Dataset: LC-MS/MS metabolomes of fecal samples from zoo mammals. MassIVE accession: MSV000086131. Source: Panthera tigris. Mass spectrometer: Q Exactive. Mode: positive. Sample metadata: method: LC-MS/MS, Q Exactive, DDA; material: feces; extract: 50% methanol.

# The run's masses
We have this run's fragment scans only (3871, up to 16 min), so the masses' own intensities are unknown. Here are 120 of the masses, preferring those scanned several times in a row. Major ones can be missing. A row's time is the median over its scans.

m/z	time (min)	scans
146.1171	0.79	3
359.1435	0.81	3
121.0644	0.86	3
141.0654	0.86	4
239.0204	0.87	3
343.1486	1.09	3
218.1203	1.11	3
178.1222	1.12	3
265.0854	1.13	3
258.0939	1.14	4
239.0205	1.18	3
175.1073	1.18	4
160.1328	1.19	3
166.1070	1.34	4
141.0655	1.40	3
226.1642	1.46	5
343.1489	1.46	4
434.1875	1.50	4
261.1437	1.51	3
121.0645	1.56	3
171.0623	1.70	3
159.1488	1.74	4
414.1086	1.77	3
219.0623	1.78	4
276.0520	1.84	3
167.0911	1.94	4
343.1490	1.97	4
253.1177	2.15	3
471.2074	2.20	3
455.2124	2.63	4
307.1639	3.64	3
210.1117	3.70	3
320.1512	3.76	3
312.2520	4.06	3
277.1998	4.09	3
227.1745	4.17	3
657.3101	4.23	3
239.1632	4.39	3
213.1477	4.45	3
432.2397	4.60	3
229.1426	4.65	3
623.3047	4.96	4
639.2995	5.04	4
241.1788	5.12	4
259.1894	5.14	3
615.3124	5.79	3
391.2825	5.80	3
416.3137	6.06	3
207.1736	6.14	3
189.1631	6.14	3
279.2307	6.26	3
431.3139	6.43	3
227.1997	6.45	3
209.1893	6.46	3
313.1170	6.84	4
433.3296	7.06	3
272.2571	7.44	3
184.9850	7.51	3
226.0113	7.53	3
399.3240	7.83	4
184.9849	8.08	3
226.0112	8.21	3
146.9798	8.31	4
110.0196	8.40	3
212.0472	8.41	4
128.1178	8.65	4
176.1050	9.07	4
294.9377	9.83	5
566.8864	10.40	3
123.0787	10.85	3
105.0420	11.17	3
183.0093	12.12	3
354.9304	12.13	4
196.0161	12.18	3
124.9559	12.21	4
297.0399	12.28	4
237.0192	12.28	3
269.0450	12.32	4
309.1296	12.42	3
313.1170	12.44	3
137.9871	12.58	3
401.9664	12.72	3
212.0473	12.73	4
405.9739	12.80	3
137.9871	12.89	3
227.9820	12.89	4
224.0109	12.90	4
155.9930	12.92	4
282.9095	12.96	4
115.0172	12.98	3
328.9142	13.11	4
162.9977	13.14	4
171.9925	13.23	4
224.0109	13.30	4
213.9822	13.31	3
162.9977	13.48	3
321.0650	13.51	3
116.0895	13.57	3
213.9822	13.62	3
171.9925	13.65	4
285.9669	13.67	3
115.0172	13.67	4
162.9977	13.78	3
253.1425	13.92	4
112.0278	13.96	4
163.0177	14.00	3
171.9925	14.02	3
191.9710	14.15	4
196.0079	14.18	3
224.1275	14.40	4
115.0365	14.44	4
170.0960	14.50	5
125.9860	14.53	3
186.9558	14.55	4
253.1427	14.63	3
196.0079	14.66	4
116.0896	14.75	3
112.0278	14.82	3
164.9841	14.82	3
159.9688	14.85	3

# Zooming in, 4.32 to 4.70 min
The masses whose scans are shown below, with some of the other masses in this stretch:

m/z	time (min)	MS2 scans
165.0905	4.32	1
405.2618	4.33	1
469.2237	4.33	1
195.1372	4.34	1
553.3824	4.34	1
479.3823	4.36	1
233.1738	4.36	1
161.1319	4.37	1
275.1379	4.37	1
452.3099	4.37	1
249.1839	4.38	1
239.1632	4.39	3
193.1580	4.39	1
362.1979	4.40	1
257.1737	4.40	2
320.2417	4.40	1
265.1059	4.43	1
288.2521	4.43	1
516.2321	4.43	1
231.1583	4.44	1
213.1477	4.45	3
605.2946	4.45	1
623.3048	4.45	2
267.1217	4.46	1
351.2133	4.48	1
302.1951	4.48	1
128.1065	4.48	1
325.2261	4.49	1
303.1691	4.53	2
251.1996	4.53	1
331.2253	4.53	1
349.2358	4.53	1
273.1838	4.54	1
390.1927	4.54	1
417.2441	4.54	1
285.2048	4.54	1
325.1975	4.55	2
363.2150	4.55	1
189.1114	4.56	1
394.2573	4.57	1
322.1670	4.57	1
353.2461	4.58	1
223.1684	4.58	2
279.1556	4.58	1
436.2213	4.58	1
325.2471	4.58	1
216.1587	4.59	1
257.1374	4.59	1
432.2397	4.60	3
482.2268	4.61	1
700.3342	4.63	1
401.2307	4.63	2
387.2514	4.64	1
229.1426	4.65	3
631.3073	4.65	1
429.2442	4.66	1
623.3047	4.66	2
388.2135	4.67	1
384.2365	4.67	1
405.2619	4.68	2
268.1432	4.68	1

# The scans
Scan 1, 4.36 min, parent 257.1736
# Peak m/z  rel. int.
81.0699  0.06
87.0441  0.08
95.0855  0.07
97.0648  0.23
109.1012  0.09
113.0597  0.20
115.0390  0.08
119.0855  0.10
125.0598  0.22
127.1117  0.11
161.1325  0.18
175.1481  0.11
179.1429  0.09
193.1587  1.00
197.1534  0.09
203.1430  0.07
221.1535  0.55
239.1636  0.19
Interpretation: Ion formula C14H25O4+; adduct and structure open. Estimated probability 1.00.

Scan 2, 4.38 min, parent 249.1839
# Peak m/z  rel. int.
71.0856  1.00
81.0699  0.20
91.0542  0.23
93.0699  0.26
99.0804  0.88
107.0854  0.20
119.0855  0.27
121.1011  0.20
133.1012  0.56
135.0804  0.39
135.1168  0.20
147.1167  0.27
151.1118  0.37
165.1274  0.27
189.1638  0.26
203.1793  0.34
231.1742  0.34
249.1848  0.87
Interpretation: Ion formula C16H25O2+; adduct and structure open. Estimated probability 0.99.

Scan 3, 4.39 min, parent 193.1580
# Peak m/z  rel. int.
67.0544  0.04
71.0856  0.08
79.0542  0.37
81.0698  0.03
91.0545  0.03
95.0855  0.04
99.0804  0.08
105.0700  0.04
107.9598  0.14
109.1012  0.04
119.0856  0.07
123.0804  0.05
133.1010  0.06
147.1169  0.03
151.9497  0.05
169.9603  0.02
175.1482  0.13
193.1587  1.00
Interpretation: Ion formula C13H21O+; adduct and structure open. Estimated probability 1.00.

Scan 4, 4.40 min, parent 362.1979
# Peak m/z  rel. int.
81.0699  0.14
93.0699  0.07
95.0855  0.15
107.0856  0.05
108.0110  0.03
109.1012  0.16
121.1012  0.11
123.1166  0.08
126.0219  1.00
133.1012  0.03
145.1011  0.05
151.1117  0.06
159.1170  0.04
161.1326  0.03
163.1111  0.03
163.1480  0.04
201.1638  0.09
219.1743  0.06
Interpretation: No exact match. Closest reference: FA 14:1 amide of taurine ([M+H]+ 334.2047), shifted by +27.9949 (+CO). 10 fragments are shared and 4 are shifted. Formula C17H31NO5S, [M+H]+. Treat the relationship as a lead only.

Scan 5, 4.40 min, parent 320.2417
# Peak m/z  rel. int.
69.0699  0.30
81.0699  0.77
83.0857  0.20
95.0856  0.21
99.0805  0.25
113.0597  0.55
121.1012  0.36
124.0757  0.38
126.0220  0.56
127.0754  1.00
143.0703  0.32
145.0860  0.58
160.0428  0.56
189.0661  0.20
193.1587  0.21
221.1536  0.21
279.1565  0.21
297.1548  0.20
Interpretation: Ion formula C16H34NO5+; adduct and structure open. Estimated probability 0.98.

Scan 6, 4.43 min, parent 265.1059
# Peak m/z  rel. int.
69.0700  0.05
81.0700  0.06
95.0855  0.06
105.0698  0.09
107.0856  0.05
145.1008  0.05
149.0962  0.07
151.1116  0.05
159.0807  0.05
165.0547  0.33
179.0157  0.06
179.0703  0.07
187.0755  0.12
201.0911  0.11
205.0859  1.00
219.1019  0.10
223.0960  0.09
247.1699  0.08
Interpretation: Ion formula C14H17O5+; adduct and structure open. Estimated probability 0.99.

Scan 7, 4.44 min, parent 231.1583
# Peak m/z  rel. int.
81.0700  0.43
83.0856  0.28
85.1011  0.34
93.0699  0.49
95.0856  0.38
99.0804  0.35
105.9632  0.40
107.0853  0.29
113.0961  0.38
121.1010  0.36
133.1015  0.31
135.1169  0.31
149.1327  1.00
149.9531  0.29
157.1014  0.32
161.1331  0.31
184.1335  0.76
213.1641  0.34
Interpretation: Ion formula C12H23O4+; adduct and structure open. Possibly formed in the source. Estimated probability 1.00.

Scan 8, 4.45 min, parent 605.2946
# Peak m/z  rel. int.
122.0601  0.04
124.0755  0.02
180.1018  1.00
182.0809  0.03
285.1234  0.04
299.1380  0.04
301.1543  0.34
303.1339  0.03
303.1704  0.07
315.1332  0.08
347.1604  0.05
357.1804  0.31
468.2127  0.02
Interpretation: C33H41N4O7+; most likely C33H40N4O7 as [M+H]+. No structure assigned. Estimated probability 0.94. Class: Tetrapyrroles and derivatives.

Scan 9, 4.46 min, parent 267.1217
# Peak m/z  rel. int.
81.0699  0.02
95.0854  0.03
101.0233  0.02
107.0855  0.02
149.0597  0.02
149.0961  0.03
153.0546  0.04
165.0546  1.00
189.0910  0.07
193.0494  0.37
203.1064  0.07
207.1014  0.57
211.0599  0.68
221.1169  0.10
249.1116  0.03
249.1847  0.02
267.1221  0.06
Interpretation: C14H19O5+; most likely C14H18O5 as [M+H]+. No structure assigned. Estimated probability 0.82.

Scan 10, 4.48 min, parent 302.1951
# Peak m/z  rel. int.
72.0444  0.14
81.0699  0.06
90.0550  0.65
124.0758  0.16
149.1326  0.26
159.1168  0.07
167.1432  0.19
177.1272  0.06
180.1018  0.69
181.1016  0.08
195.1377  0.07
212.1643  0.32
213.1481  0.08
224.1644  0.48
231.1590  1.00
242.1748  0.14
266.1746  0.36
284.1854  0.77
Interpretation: Peaks explained: 284.1854 C15H26NO4+, 266.1746 C15H24NO3+, 231.1590 C12H23O4+, 224.1644 C13H22NO2+, 212.1643 C12H22NO2+, 90.0550 C3H8NO2+. C15H28NO5+; most likely C15H27NO5 as [M+H]+. No structure assigned. Estimated probability 1.00.
Chance of each structure for C15H27NO5 [M+H]+: O=C(O)CCCCCCCCCCC(=O)NCCC(=O)O (in silico) 0.19 | 12-(1-carboxyethylamino)-12-oxododecanoic acid, CC(NC(=O)CCCCCCCCCCC(=O)O)C(=O)O (in silico) 0.03 | something else 0.78

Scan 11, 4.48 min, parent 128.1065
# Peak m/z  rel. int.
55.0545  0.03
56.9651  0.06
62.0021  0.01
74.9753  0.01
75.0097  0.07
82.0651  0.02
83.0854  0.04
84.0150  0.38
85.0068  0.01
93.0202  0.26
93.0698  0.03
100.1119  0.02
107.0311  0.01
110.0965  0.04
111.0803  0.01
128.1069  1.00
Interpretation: Precursor loses H2O to 110.0965, CH3NO to 83.0854. Ion formula probably C7H14NO+.

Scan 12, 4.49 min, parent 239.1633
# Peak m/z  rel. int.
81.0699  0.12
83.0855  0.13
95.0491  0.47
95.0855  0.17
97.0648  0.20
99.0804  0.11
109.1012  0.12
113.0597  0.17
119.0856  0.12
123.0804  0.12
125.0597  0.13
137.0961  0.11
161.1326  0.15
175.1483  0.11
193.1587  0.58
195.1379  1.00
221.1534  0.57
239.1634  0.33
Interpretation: Ion formula C14H23O3+; adduct and structure open. Estimated probability 1.00.

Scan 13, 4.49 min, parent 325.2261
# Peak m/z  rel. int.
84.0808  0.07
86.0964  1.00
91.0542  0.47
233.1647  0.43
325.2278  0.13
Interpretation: Level 2: Denatonium | C21H29N2O | [M]+ | CC[N+](CC)(CC(=O)Nc1c(C)cccc1C)Cc1ccccc1. Class: Organic acids and derivatives > Carboxylic acids and derivatives.

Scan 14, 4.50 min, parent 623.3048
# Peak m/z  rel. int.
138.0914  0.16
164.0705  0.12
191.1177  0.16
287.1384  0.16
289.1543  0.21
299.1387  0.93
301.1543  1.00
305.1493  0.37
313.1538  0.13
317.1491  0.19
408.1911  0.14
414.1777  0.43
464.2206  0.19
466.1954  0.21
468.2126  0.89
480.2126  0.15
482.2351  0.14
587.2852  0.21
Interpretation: C33H43N4O8+; most likely C33H42N4O8 as [M+H]+. No structure assigned. Estimated probability 0.92. Class: Tetrapyrroles and derivatives.

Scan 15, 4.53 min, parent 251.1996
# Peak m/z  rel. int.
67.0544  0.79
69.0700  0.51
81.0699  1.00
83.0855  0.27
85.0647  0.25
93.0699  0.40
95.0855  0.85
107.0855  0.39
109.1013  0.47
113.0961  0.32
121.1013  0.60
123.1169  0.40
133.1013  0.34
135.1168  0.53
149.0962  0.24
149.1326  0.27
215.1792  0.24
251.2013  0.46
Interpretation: Ion formula C16H27O2+; adduct and structure open. Estimated probability 1.00. Class: Fatty Acyls.

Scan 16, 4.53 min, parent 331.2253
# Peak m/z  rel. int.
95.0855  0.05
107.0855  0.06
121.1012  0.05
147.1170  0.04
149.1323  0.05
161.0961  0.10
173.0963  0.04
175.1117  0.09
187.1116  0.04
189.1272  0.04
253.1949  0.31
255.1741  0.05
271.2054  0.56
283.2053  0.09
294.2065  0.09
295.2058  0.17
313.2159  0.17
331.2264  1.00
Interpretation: Ion formula C21H31O3+; adduct and structure open. Estimated probability 1.00.

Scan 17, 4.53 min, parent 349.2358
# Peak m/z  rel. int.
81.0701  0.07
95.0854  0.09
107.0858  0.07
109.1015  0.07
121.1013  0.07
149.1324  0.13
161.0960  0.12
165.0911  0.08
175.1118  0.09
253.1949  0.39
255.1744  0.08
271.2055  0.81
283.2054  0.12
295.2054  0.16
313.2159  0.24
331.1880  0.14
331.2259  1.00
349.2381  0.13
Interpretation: Ion formula C21H33O4+; adduct and structure open. Estimated probability 1.00. Class: Steroids and steroid derivatives.

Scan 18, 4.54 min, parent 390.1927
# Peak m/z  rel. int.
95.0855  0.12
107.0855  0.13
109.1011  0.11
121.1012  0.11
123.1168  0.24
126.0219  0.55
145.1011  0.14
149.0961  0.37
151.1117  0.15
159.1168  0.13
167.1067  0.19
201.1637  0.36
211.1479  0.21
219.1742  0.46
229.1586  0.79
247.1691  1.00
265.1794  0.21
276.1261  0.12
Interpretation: Ion formula probably C18H32NO6S+. Estimated probability 0.54.

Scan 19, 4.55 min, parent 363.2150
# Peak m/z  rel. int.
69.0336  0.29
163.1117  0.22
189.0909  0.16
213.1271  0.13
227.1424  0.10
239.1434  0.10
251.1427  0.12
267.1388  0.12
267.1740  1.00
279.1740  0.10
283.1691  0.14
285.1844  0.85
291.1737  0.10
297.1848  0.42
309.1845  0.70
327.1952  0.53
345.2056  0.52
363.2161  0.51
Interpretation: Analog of 18-hydroxycortisol (CC12CCC(=O)C=C1CCC1C2C(O)CC2(CO)C1CCC2(O)C(=O)CO); mass difference -15.9949, -O. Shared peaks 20, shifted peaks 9. That gives C21H30O5 ([M+H]+). The scaffold is a hypothesis.

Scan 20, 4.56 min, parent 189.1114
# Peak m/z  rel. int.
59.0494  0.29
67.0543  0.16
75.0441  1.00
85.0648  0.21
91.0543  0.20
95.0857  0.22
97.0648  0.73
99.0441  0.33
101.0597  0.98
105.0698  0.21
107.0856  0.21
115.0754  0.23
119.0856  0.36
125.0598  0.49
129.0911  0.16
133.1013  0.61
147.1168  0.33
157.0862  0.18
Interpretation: Ion formula C9H17O4+; adduct and structure open. Estimated probability 0.99.
Chance of each structure: 3,4,5-trimethoxy-6-methyloxan-2-ol, COC1C(C)OC(O)C(OC)C1OC as [M+H-H2O]+ 0.20 | 3,5-dimethoxy-4,6-dimethyloxane-2,4-diol, COC1C(C)OC(O)C(OC)C1(C)O as [M+H-H2O]+ 0.14 | methyl 5,5-dimethoxy-3-methylpent-2-enoate, COC(=O)C=C(C)CC(OC)OC as [M+H]+ 0.13 | 5,6-dimethoxy-2,4-dimethyloxane-3,4-diol, COC1OC(C)C(O)C(C)(O)C1OC as [M+H-H2O]+ 0.07 | something else 0.46

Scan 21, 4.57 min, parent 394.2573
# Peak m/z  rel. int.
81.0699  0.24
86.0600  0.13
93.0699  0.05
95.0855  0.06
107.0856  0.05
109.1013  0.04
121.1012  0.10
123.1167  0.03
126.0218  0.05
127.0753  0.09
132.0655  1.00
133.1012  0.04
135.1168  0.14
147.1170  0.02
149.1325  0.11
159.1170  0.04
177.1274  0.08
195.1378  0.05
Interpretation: Ion formula probably C22H36NO5+. Estimated probability 0.80.

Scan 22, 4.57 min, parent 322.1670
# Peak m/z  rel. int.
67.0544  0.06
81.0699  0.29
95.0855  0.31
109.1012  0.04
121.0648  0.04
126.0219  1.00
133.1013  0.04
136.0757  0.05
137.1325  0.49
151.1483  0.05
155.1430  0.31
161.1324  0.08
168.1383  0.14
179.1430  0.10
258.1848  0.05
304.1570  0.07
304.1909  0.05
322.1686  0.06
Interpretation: C14H28NO5S+; most likely C14H27NO5S as [M+H]+. No structure assigned. Estimated probability 0.91. Class: Fatty Acyls.
Chance of each structure for C14H27NO5S [M+H]+: CC(=O)CCCCCCCCCC(=O)NCCS(=O)(=O)O (in silico) 0.17 | something else 0.83

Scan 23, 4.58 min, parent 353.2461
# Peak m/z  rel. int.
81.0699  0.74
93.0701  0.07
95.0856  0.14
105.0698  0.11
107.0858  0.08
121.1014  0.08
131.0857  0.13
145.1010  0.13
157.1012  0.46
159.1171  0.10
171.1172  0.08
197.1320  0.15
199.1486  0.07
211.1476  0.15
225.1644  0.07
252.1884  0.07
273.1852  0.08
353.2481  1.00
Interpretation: Ion formula probably C24H33O2+. Estimated probability 0.81.

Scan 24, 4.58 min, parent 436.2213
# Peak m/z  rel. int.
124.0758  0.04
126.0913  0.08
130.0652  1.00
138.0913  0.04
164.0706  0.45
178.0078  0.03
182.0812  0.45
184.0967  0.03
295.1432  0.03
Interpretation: Assigned ions: 182.0812 C9H12NO3+, 130.0652 C9H8N+. Ion formula probably C25H30N3O4+. Estimated probability 0.66.

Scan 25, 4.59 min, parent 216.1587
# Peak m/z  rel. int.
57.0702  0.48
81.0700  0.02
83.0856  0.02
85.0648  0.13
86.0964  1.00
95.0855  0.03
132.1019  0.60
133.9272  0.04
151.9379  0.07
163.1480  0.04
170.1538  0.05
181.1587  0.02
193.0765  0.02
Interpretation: Assigned ions: 132.1019 C6H14NO2+, 86.0964 C5H12N+. C11H22NO3+; most likely C11H21NO3 as [M+H]+. No structure assigned. Estimated probability 0.95. Class: Carboxylic acids and derivatives.

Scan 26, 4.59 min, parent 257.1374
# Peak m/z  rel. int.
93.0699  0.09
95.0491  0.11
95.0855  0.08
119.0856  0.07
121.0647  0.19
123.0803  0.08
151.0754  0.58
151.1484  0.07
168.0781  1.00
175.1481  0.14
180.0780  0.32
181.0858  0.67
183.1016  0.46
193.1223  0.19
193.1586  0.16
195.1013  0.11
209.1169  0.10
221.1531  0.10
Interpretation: Assigned ions: 181.0858 C10H13O3+, 151.0754 C9H11O2+. C13H21O5+; most likely C13H20O5 as [M+H]+. No structure assigned. Estimated probability 0.97.

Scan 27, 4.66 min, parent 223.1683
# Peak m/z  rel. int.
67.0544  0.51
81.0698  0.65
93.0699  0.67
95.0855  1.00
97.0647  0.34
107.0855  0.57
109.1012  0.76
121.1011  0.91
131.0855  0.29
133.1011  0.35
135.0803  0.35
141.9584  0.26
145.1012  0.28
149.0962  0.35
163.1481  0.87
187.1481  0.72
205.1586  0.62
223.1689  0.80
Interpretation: Assigned ions: 121.1011 C9H13+, 95.0855 C7H11+. Ion formula C14H23O2+; adduct and structure open. Estimated probability 1.00.

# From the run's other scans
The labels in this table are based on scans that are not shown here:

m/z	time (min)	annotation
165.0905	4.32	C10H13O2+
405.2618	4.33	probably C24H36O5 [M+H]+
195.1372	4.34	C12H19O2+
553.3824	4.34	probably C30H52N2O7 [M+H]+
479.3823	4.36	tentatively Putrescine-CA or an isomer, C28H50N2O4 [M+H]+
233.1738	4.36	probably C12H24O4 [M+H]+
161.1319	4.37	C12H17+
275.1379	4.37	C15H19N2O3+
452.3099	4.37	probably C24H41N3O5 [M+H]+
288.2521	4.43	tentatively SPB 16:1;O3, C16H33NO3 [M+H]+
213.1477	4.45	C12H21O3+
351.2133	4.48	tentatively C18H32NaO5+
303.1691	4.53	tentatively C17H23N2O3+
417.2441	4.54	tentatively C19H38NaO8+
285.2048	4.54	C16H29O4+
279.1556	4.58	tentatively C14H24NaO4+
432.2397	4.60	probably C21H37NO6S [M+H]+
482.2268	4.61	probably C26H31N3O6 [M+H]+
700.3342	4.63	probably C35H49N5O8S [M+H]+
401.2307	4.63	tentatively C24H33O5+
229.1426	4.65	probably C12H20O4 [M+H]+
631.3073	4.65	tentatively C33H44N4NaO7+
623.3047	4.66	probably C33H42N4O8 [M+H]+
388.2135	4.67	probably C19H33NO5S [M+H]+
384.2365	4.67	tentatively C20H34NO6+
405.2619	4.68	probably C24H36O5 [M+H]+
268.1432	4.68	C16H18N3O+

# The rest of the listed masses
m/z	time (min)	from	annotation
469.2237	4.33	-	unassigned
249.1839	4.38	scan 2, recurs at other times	C16H25O2+ (perhaps background, or a peak's tail)
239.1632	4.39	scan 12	C14H23O3+
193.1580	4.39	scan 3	C13H21O+
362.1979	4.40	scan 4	probably C17H31NO5S [M+H]+
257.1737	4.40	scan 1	C14H25O4+
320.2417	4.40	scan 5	C16H34NO5+
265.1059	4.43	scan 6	C14H17O5+
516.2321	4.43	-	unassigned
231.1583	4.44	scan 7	C12H23O4+
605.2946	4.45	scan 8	probably C33H40N4O7 [M+H]+
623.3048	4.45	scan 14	probably C33H42N4O8 [M+H]+
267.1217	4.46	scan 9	probably C14H18O5 [M+H]+
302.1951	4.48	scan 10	probably C15H27NO5 [M+H]+
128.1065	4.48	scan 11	tentatively C7H14NO+
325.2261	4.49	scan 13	putatively Denatonium, C21H29N2O [M]+, usually a lab contaminant
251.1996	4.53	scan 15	C16H27O2+
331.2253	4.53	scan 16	C21H31O3+
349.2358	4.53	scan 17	C21H33O4+
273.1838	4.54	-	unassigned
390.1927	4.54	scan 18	tentatively C18H32NO6S+
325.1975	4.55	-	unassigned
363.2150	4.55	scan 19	probably C21H30O5 [M+H]+
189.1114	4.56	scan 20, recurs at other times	C9H17O4+ (perhaps background, or a peak's tail)
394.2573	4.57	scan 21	tentatively C22H36NO5+
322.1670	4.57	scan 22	probably C14H27NO5S [M+H]+
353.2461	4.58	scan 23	tentatively C24H33O2+
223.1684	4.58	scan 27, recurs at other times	C14H23O2+ (perhaps background, or a peak's tail)
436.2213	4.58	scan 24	tentatively C25H30N3O4+
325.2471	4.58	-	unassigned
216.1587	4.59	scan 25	probably C11H21NO3 [M+H]+
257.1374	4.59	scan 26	probably C13H20O5 [M+H]+
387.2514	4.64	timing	probably [M+H-H2O]+ of the molecule that gives 405.2619 (C24H36O5)
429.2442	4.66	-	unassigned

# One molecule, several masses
- At 4.68 min, 2 masses probably come from one molecule, C24H36O5: 405.2619 [M+H]+ and 387.2514 [M+H-H2O]+.